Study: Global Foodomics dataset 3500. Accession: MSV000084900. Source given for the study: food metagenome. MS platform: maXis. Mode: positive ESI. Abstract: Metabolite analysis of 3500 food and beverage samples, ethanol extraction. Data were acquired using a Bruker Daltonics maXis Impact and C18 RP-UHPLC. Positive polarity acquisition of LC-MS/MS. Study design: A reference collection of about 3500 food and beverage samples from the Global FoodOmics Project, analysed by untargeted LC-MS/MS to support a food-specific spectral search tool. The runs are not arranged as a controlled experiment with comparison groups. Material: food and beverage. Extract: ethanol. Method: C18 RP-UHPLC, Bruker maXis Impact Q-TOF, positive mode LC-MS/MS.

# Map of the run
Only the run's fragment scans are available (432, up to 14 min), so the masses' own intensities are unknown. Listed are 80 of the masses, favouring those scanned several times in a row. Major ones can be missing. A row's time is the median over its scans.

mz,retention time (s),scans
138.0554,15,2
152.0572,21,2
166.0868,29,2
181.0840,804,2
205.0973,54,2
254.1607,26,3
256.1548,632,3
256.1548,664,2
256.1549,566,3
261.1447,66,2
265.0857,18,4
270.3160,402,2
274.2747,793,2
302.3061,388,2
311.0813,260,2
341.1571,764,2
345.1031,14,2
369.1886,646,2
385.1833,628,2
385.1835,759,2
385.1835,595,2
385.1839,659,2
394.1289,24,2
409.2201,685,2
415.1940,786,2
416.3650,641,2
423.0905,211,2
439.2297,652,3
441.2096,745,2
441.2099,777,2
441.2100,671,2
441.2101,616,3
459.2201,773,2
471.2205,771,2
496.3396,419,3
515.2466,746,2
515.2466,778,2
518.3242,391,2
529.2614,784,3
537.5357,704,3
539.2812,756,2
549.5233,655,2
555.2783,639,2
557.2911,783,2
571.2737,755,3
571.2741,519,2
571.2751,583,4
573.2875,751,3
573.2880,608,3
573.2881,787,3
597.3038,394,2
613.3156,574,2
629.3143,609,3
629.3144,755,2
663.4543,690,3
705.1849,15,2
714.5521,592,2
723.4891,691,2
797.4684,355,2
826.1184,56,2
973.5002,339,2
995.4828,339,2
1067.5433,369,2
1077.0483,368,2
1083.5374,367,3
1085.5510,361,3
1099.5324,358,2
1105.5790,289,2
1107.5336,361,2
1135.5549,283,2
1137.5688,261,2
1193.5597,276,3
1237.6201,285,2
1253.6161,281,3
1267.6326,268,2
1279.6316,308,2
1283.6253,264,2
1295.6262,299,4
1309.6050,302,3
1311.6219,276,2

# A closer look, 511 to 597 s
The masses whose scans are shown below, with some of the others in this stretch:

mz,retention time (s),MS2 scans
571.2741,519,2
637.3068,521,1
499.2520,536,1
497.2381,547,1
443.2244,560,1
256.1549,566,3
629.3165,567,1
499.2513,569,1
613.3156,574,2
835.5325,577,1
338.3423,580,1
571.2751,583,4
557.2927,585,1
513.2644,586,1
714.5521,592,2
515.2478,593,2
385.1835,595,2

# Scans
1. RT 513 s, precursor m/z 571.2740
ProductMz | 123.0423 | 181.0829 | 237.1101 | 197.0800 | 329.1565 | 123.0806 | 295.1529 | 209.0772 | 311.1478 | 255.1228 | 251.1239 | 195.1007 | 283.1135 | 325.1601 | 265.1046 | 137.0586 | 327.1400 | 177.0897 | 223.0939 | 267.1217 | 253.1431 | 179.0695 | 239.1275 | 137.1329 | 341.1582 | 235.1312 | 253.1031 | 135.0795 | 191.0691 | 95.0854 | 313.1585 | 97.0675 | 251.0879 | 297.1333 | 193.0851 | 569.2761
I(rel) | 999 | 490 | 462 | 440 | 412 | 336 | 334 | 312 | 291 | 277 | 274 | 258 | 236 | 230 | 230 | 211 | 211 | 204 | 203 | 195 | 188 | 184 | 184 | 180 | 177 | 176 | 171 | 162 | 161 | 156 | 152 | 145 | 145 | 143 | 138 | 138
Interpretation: Low-mass fragments fit 137.1329 C10H17+, 95.0854 C7H11+. No confident formula. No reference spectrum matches.

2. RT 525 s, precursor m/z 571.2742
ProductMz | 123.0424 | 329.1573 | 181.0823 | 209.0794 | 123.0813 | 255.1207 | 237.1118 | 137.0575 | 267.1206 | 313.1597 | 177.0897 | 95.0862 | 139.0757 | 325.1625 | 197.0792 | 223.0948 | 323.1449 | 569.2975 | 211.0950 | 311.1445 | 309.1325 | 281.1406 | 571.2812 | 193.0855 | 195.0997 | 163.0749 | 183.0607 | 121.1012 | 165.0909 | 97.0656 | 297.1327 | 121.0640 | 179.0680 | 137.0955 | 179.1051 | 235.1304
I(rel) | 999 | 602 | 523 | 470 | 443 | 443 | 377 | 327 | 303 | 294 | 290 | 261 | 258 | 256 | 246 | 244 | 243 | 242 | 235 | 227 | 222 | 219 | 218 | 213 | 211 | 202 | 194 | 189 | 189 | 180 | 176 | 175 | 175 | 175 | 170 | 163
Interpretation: Low-mass fragments fit 121.1012 C9H13+, 97.0656 C6H9O+, 95.0862 C7H11+. No confident formula. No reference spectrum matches.

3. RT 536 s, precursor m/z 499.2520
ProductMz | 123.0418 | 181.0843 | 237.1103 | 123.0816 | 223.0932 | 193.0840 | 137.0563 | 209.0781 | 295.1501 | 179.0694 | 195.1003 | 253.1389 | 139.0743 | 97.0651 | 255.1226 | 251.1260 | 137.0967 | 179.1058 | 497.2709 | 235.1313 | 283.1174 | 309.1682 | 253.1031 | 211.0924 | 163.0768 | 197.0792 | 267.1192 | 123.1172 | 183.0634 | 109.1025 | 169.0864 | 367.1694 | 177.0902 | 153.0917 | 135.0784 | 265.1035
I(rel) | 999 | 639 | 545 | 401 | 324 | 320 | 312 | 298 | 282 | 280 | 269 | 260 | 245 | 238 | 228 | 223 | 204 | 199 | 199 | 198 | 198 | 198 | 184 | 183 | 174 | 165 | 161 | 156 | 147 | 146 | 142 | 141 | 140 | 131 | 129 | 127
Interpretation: Low-mass fragments fit 123.1172 C9H15+, 109.1025 C8H13+. No confident formula. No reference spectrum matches.

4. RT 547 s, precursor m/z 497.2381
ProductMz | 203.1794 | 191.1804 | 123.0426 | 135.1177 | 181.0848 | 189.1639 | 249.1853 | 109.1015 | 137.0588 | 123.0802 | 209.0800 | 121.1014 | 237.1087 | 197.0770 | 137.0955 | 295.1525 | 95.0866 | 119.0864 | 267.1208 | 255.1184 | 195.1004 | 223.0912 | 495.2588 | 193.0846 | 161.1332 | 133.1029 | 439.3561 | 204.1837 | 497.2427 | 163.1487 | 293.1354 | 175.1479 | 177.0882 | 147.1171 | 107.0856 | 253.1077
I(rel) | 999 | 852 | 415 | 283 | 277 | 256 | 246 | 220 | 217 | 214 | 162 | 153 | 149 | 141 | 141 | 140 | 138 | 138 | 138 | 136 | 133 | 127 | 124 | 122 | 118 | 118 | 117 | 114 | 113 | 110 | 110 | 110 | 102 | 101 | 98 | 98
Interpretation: Low-mass fragments fit 135.1177 C10H15+, 121.1014 C9H13+, 119.0864 C9H11+, 109.1015 C8H13+, 95.0866 C7H11+. No confident formula. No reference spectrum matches.

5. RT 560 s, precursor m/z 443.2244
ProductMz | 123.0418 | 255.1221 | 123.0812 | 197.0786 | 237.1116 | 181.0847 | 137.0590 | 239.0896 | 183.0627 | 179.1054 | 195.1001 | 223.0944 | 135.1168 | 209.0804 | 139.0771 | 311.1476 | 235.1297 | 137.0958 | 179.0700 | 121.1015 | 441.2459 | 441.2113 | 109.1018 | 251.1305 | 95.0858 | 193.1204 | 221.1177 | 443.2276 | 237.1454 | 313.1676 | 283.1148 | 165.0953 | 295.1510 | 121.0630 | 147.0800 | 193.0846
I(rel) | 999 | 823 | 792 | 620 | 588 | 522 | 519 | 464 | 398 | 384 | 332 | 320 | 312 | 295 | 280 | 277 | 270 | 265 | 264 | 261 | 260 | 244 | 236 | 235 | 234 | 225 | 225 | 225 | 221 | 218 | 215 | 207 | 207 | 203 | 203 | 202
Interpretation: Fragments: 239.0896 C10H16NaO5+, 223.0944 C10H16NaO4+, 183.0627 C7H12NaO4+, 179.1054 C9H16NaO2+. Ion C20H36NaO9+, likely [M+Na]+ of C20H36O9; structure open. Confidence 0.71.

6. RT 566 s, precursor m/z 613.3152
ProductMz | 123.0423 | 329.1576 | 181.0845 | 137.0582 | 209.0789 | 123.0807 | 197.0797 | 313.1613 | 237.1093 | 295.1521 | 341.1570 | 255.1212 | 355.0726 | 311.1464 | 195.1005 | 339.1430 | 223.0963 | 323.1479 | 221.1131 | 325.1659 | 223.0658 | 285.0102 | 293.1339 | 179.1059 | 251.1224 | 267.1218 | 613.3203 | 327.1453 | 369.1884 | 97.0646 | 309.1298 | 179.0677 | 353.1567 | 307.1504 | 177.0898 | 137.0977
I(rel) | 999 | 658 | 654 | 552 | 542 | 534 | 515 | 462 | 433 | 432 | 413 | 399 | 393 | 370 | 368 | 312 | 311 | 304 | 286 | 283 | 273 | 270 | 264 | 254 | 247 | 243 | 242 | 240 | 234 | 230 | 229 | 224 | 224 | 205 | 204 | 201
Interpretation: Low-mass fragments fit 137.0977 C9H13O+. No confident formula. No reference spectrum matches.

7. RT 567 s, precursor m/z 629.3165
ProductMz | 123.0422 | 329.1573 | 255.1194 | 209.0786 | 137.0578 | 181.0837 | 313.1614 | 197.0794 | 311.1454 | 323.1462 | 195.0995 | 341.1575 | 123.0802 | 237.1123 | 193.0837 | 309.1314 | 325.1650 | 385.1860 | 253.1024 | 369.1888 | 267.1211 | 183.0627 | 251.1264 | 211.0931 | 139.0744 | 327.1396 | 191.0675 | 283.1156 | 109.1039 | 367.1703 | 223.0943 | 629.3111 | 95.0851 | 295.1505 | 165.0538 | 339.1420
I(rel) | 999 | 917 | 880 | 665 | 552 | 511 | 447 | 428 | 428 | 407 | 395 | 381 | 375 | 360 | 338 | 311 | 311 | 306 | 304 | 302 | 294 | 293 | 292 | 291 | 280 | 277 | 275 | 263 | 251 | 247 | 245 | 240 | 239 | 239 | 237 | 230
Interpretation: Low-mass fragments fit 95.0851 C7H11+. Formula candidates: C29H50NaO13+, score 0.11. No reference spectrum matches.

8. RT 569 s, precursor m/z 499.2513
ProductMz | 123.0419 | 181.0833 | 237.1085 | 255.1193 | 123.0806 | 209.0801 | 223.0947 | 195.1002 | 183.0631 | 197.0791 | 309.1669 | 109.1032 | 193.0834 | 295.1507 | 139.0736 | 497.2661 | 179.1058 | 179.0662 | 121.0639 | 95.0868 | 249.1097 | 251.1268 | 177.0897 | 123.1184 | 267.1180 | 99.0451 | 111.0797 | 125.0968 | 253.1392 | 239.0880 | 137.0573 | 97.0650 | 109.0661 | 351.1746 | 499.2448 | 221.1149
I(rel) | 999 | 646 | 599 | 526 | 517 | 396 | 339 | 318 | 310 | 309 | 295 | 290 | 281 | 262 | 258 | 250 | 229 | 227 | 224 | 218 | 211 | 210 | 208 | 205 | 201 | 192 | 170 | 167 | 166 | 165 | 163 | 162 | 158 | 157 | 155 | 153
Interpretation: Fragment formulas: 309.1669 C15H26NaO5+, 223.0947 C10H16NaO4+, 183.0631 C7H12NaO4+. Ion formula probably C23H40NaO10+. Confidence 0.56.

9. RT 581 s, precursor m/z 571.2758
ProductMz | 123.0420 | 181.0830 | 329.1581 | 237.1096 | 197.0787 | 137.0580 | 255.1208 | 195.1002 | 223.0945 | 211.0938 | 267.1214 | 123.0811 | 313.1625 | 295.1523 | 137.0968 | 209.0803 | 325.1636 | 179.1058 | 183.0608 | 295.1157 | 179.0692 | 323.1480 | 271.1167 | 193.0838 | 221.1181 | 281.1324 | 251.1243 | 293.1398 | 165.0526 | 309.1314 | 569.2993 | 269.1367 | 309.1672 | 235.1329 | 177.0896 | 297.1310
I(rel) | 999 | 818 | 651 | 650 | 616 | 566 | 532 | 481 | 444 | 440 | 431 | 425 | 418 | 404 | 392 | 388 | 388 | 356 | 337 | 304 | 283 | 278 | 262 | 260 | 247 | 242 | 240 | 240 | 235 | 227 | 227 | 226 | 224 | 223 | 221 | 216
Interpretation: No confident formula. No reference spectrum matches.

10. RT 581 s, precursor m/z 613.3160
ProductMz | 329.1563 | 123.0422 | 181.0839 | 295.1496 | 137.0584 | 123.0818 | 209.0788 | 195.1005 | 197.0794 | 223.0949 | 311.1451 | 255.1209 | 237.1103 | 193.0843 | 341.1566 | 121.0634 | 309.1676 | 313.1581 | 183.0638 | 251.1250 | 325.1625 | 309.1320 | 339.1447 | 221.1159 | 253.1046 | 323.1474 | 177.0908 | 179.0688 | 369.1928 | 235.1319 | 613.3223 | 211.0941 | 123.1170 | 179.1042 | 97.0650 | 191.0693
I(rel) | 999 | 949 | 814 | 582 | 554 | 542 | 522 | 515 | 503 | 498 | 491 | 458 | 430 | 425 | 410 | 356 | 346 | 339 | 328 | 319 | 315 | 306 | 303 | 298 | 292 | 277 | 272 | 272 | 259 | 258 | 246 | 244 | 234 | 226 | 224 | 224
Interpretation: Low-mass fragments fit 123.1170 C9H15+. No confident formula. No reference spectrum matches.

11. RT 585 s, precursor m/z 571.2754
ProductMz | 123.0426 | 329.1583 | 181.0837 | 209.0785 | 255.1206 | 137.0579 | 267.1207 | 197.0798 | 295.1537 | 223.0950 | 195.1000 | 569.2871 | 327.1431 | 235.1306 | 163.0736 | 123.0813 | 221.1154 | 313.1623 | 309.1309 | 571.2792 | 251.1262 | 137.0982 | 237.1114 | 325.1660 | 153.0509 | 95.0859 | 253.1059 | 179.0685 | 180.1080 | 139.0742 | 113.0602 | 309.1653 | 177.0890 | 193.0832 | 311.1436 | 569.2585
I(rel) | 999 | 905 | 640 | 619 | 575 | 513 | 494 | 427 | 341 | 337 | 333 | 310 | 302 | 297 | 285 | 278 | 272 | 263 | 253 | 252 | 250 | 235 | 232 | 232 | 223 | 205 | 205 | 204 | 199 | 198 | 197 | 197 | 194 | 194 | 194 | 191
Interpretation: Low-mass fragments fit 95.0859 C7H11+. No confident formula. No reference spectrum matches.

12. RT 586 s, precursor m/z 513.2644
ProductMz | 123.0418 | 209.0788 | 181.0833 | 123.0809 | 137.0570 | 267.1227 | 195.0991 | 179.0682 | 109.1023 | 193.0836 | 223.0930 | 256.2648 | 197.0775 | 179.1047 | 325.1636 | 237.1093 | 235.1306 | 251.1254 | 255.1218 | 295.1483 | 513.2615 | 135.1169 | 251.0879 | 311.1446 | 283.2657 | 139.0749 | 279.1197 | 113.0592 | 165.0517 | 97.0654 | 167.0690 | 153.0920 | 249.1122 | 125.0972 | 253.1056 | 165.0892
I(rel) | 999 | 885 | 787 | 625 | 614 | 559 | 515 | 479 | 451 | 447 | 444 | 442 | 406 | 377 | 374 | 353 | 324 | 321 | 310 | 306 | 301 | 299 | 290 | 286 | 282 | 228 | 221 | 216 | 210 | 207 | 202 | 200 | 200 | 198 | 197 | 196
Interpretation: Low-mass fragments fit 135.1169 C10H15+, 125.0972 C8H13O+, 109.1023 C8H13+. No confident formula. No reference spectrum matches.

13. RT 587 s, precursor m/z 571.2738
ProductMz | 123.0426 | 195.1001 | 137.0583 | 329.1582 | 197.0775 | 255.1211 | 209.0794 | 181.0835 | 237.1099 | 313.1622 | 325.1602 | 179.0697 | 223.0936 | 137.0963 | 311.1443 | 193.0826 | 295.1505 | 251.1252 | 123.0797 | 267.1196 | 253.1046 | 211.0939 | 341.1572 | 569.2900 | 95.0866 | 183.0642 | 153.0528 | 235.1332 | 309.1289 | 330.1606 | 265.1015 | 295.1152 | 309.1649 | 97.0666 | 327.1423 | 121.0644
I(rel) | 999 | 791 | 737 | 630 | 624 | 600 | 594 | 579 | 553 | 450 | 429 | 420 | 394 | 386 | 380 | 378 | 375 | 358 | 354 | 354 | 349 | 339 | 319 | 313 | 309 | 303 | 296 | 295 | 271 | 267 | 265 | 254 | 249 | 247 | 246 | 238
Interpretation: Low-mass fragments fit 95.0866 C7H11+. No confident formula. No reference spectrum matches.

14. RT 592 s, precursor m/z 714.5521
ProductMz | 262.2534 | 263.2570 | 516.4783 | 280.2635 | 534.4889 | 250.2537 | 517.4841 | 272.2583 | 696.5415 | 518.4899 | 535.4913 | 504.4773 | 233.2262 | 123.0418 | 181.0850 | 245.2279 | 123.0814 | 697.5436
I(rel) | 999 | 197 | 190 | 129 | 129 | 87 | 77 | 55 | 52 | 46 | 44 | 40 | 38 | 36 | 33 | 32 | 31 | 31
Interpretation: Precursor loses C6H12O6 to 534.4889. Fragments: 516.4783 C34H62NO2+, 280.2635 C18H34NO+, 262.2534 C18H32N+. A weak lead: HexCer 34:2;O3, C40H75NO9, [M+H]+. Confidence 0.52.

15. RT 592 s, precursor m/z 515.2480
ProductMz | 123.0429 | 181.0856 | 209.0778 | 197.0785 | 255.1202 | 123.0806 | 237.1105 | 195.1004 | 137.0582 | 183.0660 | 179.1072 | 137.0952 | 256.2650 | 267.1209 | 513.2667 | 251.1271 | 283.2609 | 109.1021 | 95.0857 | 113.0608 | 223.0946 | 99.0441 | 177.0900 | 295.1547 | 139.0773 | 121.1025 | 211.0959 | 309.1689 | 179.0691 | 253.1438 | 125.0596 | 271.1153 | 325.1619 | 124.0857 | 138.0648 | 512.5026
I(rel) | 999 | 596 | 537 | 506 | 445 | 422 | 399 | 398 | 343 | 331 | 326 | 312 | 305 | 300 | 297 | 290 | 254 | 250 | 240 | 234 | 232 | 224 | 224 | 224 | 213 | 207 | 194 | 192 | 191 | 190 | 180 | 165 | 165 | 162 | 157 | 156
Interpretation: Ion formula probably C23H40NaO11+. This scan alone may not settle the call. Confidence 0.64.

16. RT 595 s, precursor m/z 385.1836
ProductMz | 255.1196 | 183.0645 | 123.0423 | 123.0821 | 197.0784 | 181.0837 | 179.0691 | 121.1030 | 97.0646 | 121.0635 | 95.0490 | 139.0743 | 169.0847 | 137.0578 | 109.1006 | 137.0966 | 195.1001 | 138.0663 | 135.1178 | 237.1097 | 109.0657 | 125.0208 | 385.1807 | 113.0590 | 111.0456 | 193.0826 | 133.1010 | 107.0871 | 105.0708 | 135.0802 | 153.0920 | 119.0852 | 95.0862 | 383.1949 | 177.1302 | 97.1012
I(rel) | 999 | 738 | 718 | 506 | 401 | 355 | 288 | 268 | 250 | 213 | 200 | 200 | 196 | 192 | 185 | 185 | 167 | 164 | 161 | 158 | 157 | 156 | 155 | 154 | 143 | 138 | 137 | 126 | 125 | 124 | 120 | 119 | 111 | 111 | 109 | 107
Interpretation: Low-mass fragments fit 138.0663 C6H8N3O+, 135.1178 C10H15+, 133.1010 C10H13+, 111.0456 C6H7O2+, 109.0657 C7H9O+. No confident formula. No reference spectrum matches.

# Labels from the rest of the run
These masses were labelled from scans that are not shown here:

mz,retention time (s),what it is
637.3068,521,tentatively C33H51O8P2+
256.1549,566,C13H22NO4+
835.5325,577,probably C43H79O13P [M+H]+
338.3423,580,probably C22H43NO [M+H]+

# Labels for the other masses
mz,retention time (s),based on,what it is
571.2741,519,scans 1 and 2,unlabelled
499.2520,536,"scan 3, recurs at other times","unlabelled (perhaps background, or a peak's tail)"
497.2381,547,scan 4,unlabelled
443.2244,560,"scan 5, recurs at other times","probably C20H36O9 [M+Na]+ (perhaps background, or a peak's tail)"
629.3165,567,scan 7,unlabelled
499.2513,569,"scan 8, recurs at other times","tentatively C23H40NaO10+ (perhaps background, or a peak's tail)"
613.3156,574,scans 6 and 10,unlabelled
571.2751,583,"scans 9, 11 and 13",unlabelled
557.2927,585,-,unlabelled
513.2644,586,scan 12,unlabelled
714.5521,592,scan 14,"tentatively HexCer 34:2;O3, C40H75NO9 [M+H]+"
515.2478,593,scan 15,tentatively C23H40NaO11+
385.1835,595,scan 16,unlabelled